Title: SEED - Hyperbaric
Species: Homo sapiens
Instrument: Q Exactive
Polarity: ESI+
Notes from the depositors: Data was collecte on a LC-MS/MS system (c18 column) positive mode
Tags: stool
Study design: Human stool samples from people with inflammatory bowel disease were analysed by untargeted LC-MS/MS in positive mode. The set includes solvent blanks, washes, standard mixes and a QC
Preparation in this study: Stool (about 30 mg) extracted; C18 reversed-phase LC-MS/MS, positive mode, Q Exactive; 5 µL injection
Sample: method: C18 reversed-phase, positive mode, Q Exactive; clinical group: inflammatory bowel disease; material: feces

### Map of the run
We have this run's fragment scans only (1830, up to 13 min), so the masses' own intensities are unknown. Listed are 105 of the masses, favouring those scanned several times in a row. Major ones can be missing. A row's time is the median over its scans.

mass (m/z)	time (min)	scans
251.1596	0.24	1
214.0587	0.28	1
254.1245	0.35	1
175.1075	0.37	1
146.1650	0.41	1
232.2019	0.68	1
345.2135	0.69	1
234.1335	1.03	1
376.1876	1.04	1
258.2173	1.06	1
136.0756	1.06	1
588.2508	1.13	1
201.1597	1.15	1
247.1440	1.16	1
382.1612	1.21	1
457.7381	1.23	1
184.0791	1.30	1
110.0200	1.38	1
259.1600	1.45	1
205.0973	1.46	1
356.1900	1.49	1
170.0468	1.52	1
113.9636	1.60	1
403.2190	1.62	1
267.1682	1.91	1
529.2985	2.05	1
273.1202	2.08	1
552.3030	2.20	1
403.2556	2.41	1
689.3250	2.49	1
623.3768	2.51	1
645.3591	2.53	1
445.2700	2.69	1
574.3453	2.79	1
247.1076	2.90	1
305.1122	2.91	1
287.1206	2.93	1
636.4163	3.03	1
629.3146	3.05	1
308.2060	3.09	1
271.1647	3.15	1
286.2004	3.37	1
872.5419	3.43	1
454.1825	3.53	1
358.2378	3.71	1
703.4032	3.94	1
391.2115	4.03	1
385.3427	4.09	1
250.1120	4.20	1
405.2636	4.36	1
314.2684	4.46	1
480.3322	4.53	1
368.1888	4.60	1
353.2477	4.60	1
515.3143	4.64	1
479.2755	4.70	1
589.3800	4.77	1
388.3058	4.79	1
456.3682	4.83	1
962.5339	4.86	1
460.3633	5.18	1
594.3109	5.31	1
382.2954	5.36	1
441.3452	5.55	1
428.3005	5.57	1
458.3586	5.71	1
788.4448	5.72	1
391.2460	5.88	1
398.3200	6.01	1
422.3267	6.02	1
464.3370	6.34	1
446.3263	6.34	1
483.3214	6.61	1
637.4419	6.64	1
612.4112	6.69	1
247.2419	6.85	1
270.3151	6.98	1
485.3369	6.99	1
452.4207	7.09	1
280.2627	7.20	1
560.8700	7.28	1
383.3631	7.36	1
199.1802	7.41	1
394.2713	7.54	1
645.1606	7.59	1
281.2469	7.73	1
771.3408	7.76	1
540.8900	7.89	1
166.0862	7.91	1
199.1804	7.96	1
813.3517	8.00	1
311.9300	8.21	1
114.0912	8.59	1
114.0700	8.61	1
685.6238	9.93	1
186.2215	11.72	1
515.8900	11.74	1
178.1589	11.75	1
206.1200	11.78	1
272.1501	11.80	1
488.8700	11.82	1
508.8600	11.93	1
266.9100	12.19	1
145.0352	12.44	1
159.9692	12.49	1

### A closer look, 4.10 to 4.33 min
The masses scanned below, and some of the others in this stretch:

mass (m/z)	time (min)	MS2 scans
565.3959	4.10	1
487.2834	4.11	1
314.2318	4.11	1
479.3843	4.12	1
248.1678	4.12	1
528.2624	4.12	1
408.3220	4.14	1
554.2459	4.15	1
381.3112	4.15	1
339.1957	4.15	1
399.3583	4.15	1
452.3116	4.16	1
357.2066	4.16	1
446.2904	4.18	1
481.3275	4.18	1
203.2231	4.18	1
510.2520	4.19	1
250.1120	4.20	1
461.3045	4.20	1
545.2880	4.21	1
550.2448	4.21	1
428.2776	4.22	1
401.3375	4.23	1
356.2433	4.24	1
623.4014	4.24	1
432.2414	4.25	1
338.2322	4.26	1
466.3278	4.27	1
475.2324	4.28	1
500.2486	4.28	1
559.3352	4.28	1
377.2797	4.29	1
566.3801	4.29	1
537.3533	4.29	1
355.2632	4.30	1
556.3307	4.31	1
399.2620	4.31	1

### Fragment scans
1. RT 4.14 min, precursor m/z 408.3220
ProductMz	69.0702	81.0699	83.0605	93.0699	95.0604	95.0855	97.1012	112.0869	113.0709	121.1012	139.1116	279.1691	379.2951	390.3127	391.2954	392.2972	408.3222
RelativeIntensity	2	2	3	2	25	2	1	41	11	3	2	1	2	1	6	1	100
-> Ion C23H42N3O3+, likely [M+H]+ of C23H41N3O3; structure open. Confidence 0.82. Likely class: Fatty Acyls.
Possible structures for C23H41N3O3 [M+H]+ (probability):
0.11 O=C(O)CCCCCCCCCCCCCCCCC(=O)NCCc1cnc[nH]1 (in silico)
0.09 CCCCCCCCCCCCCCCCC(=O)NC(Cc1ncc[nH]1)C(=O)O
0.03 2-(heptadecanoylamino)-3-(1H-imidazol-5-yl)propanoic acid, CCCCCCCCCCCCCCCCC(=O)NC(Cc1cnc[nH]1)C(=O)O (in silico)
0.77 something else
Peaks:
408.3222: precursor
391.2954: C23H39N2O3+
139.1116: C9H15O+
121.1012: C9H13+
113.0709: C5H9N2O+
112.0869: C5H10N3+
95.0604: C5H7N2+
83.0605: C4H7N2+
81.0699: C6H9+

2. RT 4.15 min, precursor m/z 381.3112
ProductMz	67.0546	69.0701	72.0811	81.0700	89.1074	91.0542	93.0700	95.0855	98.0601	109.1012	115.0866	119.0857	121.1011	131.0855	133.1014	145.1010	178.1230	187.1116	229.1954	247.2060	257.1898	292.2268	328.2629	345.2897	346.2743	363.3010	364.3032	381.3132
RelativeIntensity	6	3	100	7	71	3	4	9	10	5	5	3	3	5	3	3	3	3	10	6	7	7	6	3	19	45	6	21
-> Ion C22H41N2O3+, likely [M+H]+ of C22H40N2O3; structure open. Confidence 0.82.
Possible structures for C22H40N2O3 [M+H]+ (probability):
0.11 CCCCCC(O)C=CC1CCC(=O)C1CCCCC(=O)NCCCCN (in silico)
0.89 something else
Peaks:
381.3132: precursor
363.3010: C22H39N2O2+
346.2743: C22H36NO2+
328.2629: C22H34NO+
292.2268: C18H30NO2+
247.2060: C17H27O+
131.0855: C10H11+
115.0866: C5H11N2O+
109.1012: C8H13+
98.0601: C5H8NO+
95.0855: C7H11+
93.0700: C7H9+
89.1074: C4H13N2+
81.0700: C6H9+
72.0811: C4H10N+
67.0546: C5H7+

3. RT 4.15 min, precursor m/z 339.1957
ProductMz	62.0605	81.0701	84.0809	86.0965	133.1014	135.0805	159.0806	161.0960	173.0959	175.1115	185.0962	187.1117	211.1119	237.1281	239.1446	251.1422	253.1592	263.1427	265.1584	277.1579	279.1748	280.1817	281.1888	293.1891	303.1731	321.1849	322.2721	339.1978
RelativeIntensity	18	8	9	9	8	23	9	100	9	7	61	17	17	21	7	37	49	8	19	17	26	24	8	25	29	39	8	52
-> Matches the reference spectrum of Methylprednisolone. Formula C22H30O5, ion [M+H-2H2O]+, structure CC1=C2CC(=O)C=CC2(C)C2C(O)CC3(C)C(CCC3(O)C(=O)CO)C2C1.
Peaks:
339.1978: precursor
321.1849: C22H25O2+
293.1891: C21H25O+
280.1817: C20H24O+•
279.1748: C20H23O+
277.1579: C20H21O+
265.1584: C19H21O+
253.1592: C18H21O+
251.1422: C18H19O+
237.1281: C17H17O+
211.1119: C15H15O+
187.1117: C13H15O+
185.0962: C13H13O+
161.0960: C11H13O+
159.0806: C11H11O+
135.0805: C9H11O+

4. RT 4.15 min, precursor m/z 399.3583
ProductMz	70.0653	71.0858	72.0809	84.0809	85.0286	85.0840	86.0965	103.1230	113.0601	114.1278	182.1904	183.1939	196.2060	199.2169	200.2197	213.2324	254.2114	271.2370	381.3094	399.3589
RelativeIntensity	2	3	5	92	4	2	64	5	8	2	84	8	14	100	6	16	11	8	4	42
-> C23H47N2O3+ fits the precursor's mass; [M+H]+ of C23H46N2O3. Structure not assigned.
Peaks:
399.3589: precursor
271.2370: C15H31N2O2+
254.2114: C15H28NO2+
213.2324: C13H29N2+
199.2169: C12H27N2+
196.2060: C13H26N+
182.1904: C12H24N+
113.0601: C6H9O2+
103.1230: C5H15N2+
86.0965: C5H12N+
84.0809: C5H10N+
72.0809: C4H10N+

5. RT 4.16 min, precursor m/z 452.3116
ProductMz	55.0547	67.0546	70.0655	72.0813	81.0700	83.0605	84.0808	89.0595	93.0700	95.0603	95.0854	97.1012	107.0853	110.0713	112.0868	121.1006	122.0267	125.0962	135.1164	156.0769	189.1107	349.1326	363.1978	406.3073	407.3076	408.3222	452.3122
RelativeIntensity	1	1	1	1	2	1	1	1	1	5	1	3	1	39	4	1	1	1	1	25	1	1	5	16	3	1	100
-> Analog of FA 18:2 amide of histidine; mass difference +34.0055, +H2O2. So [M+H]+ of C24H41N3O5. Treat the relationship as a lead only.
Peaks:
452.3122: precursor
406.3073: C23H40N3O3+
156.0769: C6H10N3O2+
112.0868: C5H10N3+
110.0713: C5H8N3+
95.0854: C7H11+
95.0603: C5H7N2+
83.0605: C4H7N2+
81.0700: C6H9+

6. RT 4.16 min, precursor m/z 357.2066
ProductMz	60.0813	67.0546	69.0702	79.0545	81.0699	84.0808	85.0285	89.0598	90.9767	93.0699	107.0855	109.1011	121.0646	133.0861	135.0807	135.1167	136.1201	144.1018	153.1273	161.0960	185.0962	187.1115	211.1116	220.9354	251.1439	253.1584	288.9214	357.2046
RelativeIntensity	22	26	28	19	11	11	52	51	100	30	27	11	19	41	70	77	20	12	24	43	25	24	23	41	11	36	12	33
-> Fragments with one fitting formula: 153.1273 C10H17O+, 144.1018 C7H14NO2+, 135.1167 C10H15+, 135.0807 C9H11O+, 133.0861 C6H13O3+, 121.0646 C8H9O+, 109.1011 C8H13+, 107.0855 C8H11+, 93.0699 C7H9+, 89.0598 C4H9O2+, 85.0285 C4H5O2+, 84.0808 C5H10N+, 81.0699 C6H9+, 79.0545 C6H7+, 69.0702 C5H9+, 67.0546 C5H7+, 60.0813 C3H10N+. Often a marker: 133.0861 (polyethylene glycol unit), 89.0598 (polyethylene glycol unit), 85.0285 (the acylcarnitine marker); isomers are possible. No confident formula. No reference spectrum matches.

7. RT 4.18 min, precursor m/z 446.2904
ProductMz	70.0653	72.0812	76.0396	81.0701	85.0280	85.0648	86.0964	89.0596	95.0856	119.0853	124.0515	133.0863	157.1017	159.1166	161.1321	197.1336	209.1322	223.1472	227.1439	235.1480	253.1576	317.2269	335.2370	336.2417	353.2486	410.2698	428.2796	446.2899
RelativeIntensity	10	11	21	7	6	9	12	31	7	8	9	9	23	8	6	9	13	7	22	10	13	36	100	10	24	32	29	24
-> The ion is C26H40NO5+. Confidence 0.99.
Peaks:
446.2899: precursor
428.2796: C26H38NO4+
410.2698: C26H36NO3+
353.2486: C24H33O2+
335.2370: C24H31O+
317.2269: C24H29+
235.1480: C18H19+
227.1439: C16H19O+
209.1322: C16H17+
161.1321: C12H17+
159.1166: C12H15+
157.1017: C12H13+
119.0853: C9H11+
95.0856: C7H11+
86.0964: C5H12N+
85.0648: C5H9O+
85.0280: C4H5O2+
81.0701: C6H9+
76.0396: C2H6NO2+
72.0812: C4H10N+
70.0653: C4H8N+

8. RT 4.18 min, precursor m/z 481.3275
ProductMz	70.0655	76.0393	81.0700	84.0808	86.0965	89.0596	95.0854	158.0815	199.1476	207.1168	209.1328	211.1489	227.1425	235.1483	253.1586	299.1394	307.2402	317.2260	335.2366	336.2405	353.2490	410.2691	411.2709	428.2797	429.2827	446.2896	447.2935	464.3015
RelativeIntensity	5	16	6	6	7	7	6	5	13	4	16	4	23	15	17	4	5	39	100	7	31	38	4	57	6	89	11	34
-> Tentatively 7-oxo-glycodeoxycholate, CC(CCC(=O)NCC(=O)O)C1CCC2C3C(=O)CC4CC(O)CCC4(C)C3CC(O)C12C (C26H41NO6, [M+NH4]+). Confidence 0.60. Likely class: Steroids and steroid derivatives.
Possible structures for C26H41NO6 [M+NH4]+ (probability):
0.60 7-oxo-glycodeoxycholate, CC(CCC(=O)NCC(=O)O)C1CCC2C3C(=O)CC4CC(O)CCC4(C)C3CC(O)C12C
0.40 something else
Peaks:
464.3015: C26H42NO6+
446.2896: C26H40NO5+
428.2797: C26H38NO4+
410.2691: C26H36NO3+
353.2490: C24H33O2+
335.2366: C24H31O+
317.2260: C24H29+
253.1586: C18H21O+
235.1483: C18H19+
227.1425: C16H19O+
209.1328: C16H17+
207.1168: C16H15+
199.1476: C15H19+
158.0815: C7H12NO3+
95.0854: C7H11+
86.0965: C5H12N+
84.0808: C5H10N+
81.0700: C6H9+
76.0393: C2H6NO2+
70.0655: C4H8N+

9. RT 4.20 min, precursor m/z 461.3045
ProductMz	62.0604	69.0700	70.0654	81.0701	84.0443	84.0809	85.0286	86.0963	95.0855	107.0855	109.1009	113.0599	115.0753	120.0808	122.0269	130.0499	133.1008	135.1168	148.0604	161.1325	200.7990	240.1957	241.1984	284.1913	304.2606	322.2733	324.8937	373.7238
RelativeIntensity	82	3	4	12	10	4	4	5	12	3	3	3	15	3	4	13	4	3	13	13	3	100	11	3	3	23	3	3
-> Fragments with one fitting formula: 161.1325 C12H17+, 130.0499 C5H8NO3+, 115.0753 C6H11O2+, 95.0855 C7H11+, 84.0443 C4H6NO+, 81.0701 C6H9+, 62.0604 C2H8NO+. Formula candidates: C23H45N2O5S+, score 0.29. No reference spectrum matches.

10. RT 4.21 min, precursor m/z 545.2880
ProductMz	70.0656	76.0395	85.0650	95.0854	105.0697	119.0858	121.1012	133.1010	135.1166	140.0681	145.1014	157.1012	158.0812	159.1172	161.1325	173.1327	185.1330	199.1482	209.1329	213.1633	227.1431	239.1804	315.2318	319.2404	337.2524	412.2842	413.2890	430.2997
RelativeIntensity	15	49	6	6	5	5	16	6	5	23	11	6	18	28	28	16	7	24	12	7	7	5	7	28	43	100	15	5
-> Fragments with one fitting formula: 173.1327 C13H17+, 161.1325 C12H17+, 159.1172 C12H15+, 158.0812 C7H12NO3+, 157.1012 C12H13+, 145.1014 C11H13+, 133.1010 C10H13+, 121.1012 C9H13+, 105.0697 C8H9+, 95.0854 C7H11+, 85.0650 C5H9O+, 76.0395 C2H6NO2+, 70.0656 C4H8N+. Often a marker: 70.0656 (proline immonium); isomers are possible. No confident formula. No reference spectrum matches.

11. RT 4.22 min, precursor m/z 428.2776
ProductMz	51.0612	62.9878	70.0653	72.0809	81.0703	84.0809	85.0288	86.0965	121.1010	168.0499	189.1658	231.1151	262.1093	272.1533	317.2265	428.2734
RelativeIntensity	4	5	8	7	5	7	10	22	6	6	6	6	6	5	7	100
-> Fragments with one fitting formula: 121.1010 C9H13+, 86.0965 C5H12N+, 85.0288 C4H5O2+, 84.0809 C5H10N+, 81.0703 C6H9+, 72.0809 C4H10N+, 70.0653 C4H8N+. Often a marker: 86.0965 (leucine or isoleucine immonium), 84.0809 (lysine or pipecolate immonium), 70.0653 (proline immonium); isomers are possible. Formula candidates: C19H43NO7P+, score 0.48. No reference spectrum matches.

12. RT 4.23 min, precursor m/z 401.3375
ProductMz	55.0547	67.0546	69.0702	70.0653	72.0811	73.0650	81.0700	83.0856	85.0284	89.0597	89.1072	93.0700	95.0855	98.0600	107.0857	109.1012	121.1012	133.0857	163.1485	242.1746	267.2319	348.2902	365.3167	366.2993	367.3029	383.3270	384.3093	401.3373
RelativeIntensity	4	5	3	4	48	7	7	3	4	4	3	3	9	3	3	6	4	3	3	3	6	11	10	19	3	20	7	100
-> Ion C22H45N2O4+, likely [M+H]+ of C22H44N2O4; structure open. Confidence 0.96.
Peaks:
401.3373: precursor
383.3270: C22H43N2O3+
366.2993: C22H40NO3+
365.3167: C22H41N2O2+
348.2902: C22H38NO2+
267.2319: C17H31O2+
242.1746: C13H24NO3+
163.1485: C12H19+
121.1012: C9H13+
109.1012: C8H13+
107.0857: C8H11+
98.0600: C5H8NO+
95.0855: C7H11+
93.0700: C7H9+
89.1072: C4H13N2+
85.0284: C4H5O2+
83.0856: C6H11+
81.0700: C6H9+
73.0650: C4H9O+
72.0811: C4H10N+
70.0653: C4H8N+
69.0702: C5H9+
67.0546: C5H7+
55.0547: C4H7+

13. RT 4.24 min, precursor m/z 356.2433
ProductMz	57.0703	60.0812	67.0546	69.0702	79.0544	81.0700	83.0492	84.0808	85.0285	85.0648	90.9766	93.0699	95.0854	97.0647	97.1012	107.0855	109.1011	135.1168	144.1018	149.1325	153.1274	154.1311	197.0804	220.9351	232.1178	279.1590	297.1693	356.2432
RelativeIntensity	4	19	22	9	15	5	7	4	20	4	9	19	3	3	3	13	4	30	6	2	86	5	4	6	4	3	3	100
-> Ion C19H34NO5+, likely [M+H]+ of C19H33NO5; structure open. Confidence 0.92.
Peaks:
356.2432: precursor
232.1178: C10H18NO5+
197.0804: C10H13O4+
153.1274: C10H17O+
144.1018: C7H14NO2+
135.1168: C10H15+
109.1011: C8H13+
107.0855: C8H11+
93.0699: C7H9+
85.0648: C5H9O+
85.0285: C4H5O2+
84.0808: C5H10N+
83.0492: C5H7O+
81.0700: C6H9+
79.0544: C6H7+
69.0702: C5H9+
67.0546: C5H7+
60.0812: C3H10N+
57.0703: C4H9+

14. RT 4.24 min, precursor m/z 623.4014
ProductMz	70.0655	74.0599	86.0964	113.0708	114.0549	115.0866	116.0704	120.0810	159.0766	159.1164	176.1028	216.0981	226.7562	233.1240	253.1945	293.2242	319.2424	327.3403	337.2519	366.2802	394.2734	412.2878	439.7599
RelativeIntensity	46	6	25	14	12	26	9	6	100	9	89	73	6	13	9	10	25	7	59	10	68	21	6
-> Ion C32H55N4O8+, likely [M+H]+ of C32H54N4O8; structure open. Confidence 0.95.
Possible structures for C32H54N4O8 [M+H]+ (probability):
0.21 CC(CCC(=O)NCC(=O)NC(CCCNC(N)=O)C(=O)O)C1CCC2C3C(O)CC4CC(O)CCC4(C)C3CC(O)C12C (in silico)
0.79 something else
Peaks:
366.2802: C25H36NO+
337.2519: C24H33O+
319.2424: C24H31+
253.1945: C19H25+
233.1240: C8H17N4O4+
216.0981: C8H14N3O4+
176.1028: C6H14N3O3+
159.1164: C12H15+
159.0766: C6H11N2O3+
120.0810: C8H10N+
116.0704: C5H10NO2+
115.0866: C5H11N2O+
114.0549: C5H8NO2+
113.0708: C5H9N2O+
86.0964: C5H12N+
74.0599: C3H8NO+
70.0655: C4H8N+

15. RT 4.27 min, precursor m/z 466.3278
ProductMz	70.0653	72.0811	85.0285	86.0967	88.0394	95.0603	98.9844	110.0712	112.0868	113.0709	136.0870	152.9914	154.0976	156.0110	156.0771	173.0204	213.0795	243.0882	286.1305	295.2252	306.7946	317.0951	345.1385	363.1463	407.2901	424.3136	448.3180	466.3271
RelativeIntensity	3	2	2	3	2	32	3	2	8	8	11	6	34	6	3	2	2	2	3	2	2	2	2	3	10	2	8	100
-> Best ion formula, uncertain: C25H44N3O5+. Confidence 0.52.
Peaks:
466.3271: precursor
448.3180: C25H42N3O4+
407.2901: C23H39N2O4+
173.0204: C5H5N2O5+
156.0771: C6H10N3O2+
154.0976: C7H12N3O+
136.0870: C7H10N3+
113.0709: C5H9N2O+
112.0868: C5H10N3+
110.0712: C5H8N3+
95.0603: C5H7N2+
88.0394: C3H6NO2+
86.0967: C5H12N+
85.0285: C4H5O2+
72.0811: C4H10N+
70.0653: C4H8N+

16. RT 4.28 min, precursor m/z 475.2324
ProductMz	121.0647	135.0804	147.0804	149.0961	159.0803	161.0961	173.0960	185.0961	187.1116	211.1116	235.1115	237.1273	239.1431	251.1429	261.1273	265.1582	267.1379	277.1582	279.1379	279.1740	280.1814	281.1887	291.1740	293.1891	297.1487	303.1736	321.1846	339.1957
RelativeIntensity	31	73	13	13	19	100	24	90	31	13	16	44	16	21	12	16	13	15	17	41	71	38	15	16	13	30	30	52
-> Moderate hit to Methylprednisolone hemisuccinate, CC1CC2C(C(O)CC3(C)C2CCC3(O)C(=O)COC(=O)CCC(=O)O)C2(C)C=CC(=O)C=C12; C26H34O8 as [M+H]+. The formula is firmer than the structure.
Peaks:
339.1957: C22H27O3+
321.1846: C22H25O2+
297.1487: C19H21O3+
293.1891: C21H25O+
279.1740: C20H23O+
279.1379: C19H19O2+
277.1582: C20H21O+
265.1582: C19H21O+
261.1273: C19H17O+
251.1429: C18H19O+
239.1431: C17H19O+
237.1273: C17H17O+
235.1115: C17H15O+
211.1116: C15H15O+
187.1116: C13H15O+
185.0961: C13H13O+
173.0960: C12H13O+
161.0961: C11H13O+
159.0803: C11H11O+
149.0961: C10H13O+
147.0804: C10H11O+
135.0804: C9H11O+
121.0647: C8H9O+

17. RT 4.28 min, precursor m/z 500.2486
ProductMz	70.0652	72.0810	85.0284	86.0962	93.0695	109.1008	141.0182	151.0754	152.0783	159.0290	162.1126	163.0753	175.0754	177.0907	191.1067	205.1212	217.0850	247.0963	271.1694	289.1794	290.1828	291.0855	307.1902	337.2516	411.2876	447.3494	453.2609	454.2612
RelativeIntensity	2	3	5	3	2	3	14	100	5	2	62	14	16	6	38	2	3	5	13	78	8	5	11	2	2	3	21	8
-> The ion is C24H38NO10+. Confidence 0.99.
Peaks:
307.1902: C18H27O4+
289.1794: C18H25O3+
271.1694: C18H23O2+
247.0963: C14H15O4+
191.1067: C12H15O2+
177.0907: C11H13O2+
175.0754: C11H11O2+
163.0753: C10H11O2+
162.1126: C7H16NO3+
151.0754: C9H11O2+
141.0182: C6H5O4+
85.0284: C4H5O2+

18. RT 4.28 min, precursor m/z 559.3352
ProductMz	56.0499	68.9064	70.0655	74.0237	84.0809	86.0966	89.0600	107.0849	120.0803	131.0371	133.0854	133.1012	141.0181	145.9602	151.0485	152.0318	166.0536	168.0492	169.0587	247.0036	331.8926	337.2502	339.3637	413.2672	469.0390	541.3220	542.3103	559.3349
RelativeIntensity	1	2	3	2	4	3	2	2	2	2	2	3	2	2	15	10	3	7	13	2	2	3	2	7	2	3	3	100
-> Likely Gln-CA, CC(CCC(=O)NC(CCC(N)=O)C(=O)O)C1CCC2C3C(O)CC4CC(O)CCC4(C)C3CC(O)C12C or a close isomer (C29H48N2O7, [M+Na]+). Confidence 0.84. Likely class: Steroids and steroid derivatives.
Possible structures for C29H48N2O7 [M+Na]+ (probability):
0.10 Gln-CA, CC(CCC(=O)NC(CCC(N)=O)C(=O)O)C1CCC2C3C(O)CC4CC(O)CCC4(C)C3CC(O)C12C
0.90 something else
Peaks:
559.3349: precursor
542.3103: C29H45NNaO7+
337.2502: C22H34NaO+
169.0587: C5H10N2NaO3+
166.0536: C11H6N2+•
152.0318: C5H7NNaO3+
151.0485: C5H8N2NaO2+
141.0181: C6H5O4+
133.1012: C10H13+
131.0371: C8H5NO+•
120.0803: C8H10N+
107.0849: C8H11+
86.0966: C5H12N+
84.0809: C5H10N+
74.0237: C2H4NO2+
70.0655: C4H8N+
56.0499: C3H6N+

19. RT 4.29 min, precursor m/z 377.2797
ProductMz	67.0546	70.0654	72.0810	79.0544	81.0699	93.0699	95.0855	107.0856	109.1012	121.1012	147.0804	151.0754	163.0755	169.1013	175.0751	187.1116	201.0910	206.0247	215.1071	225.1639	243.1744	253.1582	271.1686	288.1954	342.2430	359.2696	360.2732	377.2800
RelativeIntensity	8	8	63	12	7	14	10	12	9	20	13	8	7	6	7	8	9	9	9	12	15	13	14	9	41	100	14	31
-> Ion C22H37N2O3+, likely [M+H]+ of C22H36N2O3; structure open. Confidence 0.94.
Peaks:
377.2800: precursor
359.2696: C22H35N2O2+
342.2430: C22H32NO2+
288.1954: C18H26NO2+
243.1744: C17H23O+
201.0910: C13H13O2+
187.1116: C13H15O+
175.0751: C11H11O2+
169.1013: C13H13+
163.0755: C10H11O2+
151.0754: C9H11O2+
147.0804: C10H11O+
121.1012: C9H13+
109.1012: C8H13+
107.0856: C8H11+
95.0855: C7H11+
93.0699: C7H9+
81.0699: C6H9+
79.0544: C6H7+
72.0810: C4H10N+
70.0654: C4H8N+
67.0546: C5H7+

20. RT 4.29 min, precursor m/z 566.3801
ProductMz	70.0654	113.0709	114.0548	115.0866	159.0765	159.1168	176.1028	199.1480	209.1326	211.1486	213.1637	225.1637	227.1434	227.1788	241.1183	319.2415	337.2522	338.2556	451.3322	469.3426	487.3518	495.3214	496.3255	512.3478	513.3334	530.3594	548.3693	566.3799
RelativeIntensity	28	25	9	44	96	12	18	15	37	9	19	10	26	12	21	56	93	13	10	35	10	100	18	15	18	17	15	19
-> [M+H]+ of Citrulline-CA (C30H51N3O7); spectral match. CC(CCC(=O)NC(CCCNC(N)=O)C(=O)O)C1CCC2C3C(O)CC4CC(O)CCC4(C)C3CC(O)C12C.
Peaks:
566.3799: precursor
548.3693: C30H50N3O6+
530.3594: C30H48N3O5+
513.3334: C30H45N2O5+
512.3478: C30H46N3O4+
495.3214: C30H43N2O4+
487.3518: C29H47N2O4+
469.3426: C29H45N2O3+
451.3322: C29H43N2O2+
241.1183: C11H17N2O4+
227.1788: C17H23+
227.1434: C16H19O+
225.1637: C17H21+
213.1637: C16H21+
211.1486: C16H19+
209.1326: C16H17+
199.1480: C15H19+
176.1028: C6H14N3O3+ (piece *NC(CCCNC(N)=O)C(=O)O)
159.1168: C12H15+
159.0765: C6H11N2O3+ (piece *C(CCCNC(N)=O)C(=O)O)
115.0866: C5H11N2O+
114.0548: C5H8NO2+
113.0709: C5H9N2O+

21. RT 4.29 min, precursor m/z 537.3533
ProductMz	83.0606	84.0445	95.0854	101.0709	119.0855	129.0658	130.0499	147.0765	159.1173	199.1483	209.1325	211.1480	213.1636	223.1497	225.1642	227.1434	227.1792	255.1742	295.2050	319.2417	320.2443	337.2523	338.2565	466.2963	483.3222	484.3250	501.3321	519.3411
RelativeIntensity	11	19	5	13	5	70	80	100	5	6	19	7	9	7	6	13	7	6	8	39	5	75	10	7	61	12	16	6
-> Comes out with scan 18, and the two masses fit one molecule, C29H48N2O7, as [M+Na]+ there and [M+H]+ here. Putatively Gln-CA (C29H48N2O7, [M+H]+): CC(CCC(=O)NC(CCC(N)=O)C(=O)O)C1CCC2C3C(O)CC4CC(O)CCC4(C)C3CC(O)C12C Ambiguous: Gln-aMCA (CC(CCC(=O)NC(CCC(N)=O)C(=O)O)C1CCC2C3C(O)C(O)C4CC(O)CCC4(C)C3CCC12C) fits too.
Peaks:
519.3411: C29H47N2O6+
501.3321: C29H45N2O5+
483.3222: C29H43N2O4+
466.2963: C29H40NO4+
295.2050: C21H27O+
255.1742: C18H23O+
227.1792: C17H23+
227.1434: C16H19O+
225.1642: C17H21+
213.1636: C16H21+
211.1480: C16H19+
209.1325: C16H17+
199.1483: C15H19+
159.1173: C12H15+
147.0765: C5H11N2O3+
130.0499: C5H8NO3+
129.0658: C5H9N2O2+
119.0855: C9H11+
101.0709: C4H9N2O+
95.0854: C7H11+
84.0445: C4H6NO+
83.0606: C4H7N2+

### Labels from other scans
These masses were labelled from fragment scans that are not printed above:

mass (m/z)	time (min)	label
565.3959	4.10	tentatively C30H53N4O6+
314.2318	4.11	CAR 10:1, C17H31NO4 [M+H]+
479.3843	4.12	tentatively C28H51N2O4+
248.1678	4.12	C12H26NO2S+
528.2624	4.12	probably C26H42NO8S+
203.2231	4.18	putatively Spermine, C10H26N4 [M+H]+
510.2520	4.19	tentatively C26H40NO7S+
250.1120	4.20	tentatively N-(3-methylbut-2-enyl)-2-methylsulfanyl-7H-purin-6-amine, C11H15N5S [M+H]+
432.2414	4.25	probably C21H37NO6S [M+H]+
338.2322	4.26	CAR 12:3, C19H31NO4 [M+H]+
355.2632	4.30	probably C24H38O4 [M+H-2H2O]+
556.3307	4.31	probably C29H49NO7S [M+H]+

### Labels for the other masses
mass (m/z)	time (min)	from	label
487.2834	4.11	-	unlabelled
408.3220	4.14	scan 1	probably C23H41N3O3 [M+H]+
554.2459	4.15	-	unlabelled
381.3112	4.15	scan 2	probably C22H40N2O3 [M+H]+
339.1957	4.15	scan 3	putatively Methylprednisolone, C22H30O5 [M+H-2H2O]+
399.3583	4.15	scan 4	probably C23H46N2O3 [M+H]+
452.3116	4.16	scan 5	probably C24H41N3O5 [M+H]+
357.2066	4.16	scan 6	unlabelled
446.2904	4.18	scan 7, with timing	probably [M+H-H2O]+ of the molecule that gives 481.3275 (tentatively 7-oxo-glycodeoxycholate)
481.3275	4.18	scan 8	tentatively 7-oxo-glycodeoxycholate, C26H41NO6 [M+NH4]+
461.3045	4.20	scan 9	unlabelled
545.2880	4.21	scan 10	unlabelled
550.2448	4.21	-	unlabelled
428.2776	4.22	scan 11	unlabelled
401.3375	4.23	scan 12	probably C22H44N2O4 [M+H]+
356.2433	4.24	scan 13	probably C19H33NO5 [M+H]+
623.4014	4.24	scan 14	probably C32H54N4O8 [M+H]+
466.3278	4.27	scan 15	tentatively C25H44N3O5+
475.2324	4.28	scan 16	tentatively Methylprednisolone hemisuccinate or an isomer, C26H34O8 [M+H]+
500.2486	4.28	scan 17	C24H38NO10+
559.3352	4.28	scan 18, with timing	probably [M+Na]+ of the molecule that gives 537.3533 (putatively Gln-CA or an isomer)
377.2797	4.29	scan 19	probably C22H36N2O3 [M+H]+
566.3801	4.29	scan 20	putatively Citrulline-CA, C30H51N3O7 [M+H]+
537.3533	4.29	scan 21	putatively Gln-CA or an isomer, C29H48N2O7 [M+H]+
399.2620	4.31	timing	probably [M+Na]+ of the molecule that gives 377.2797 (C22H36N2O3)

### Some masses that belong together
- At 4.18 min, 2 masses probably come from one molecule, tentatively 7-oxo-glycodeoxycholate (C26H41NO6): 481.3275 [M+NH4]+ and 446.2904 [M+H-H2O]+.
- At 4.29 min, 2 masses probably come from one molecule, C22H36N2O3: 377.2797 [M+H]+ and 399.2620 [M+Na]+.
- At 4.29 min, 2 masses probably come from one molecule, putatively Gln-CA or an isomer (C29H48N2O7): 537.3533 [M+H]+ and 559.3352 [M+Na]+.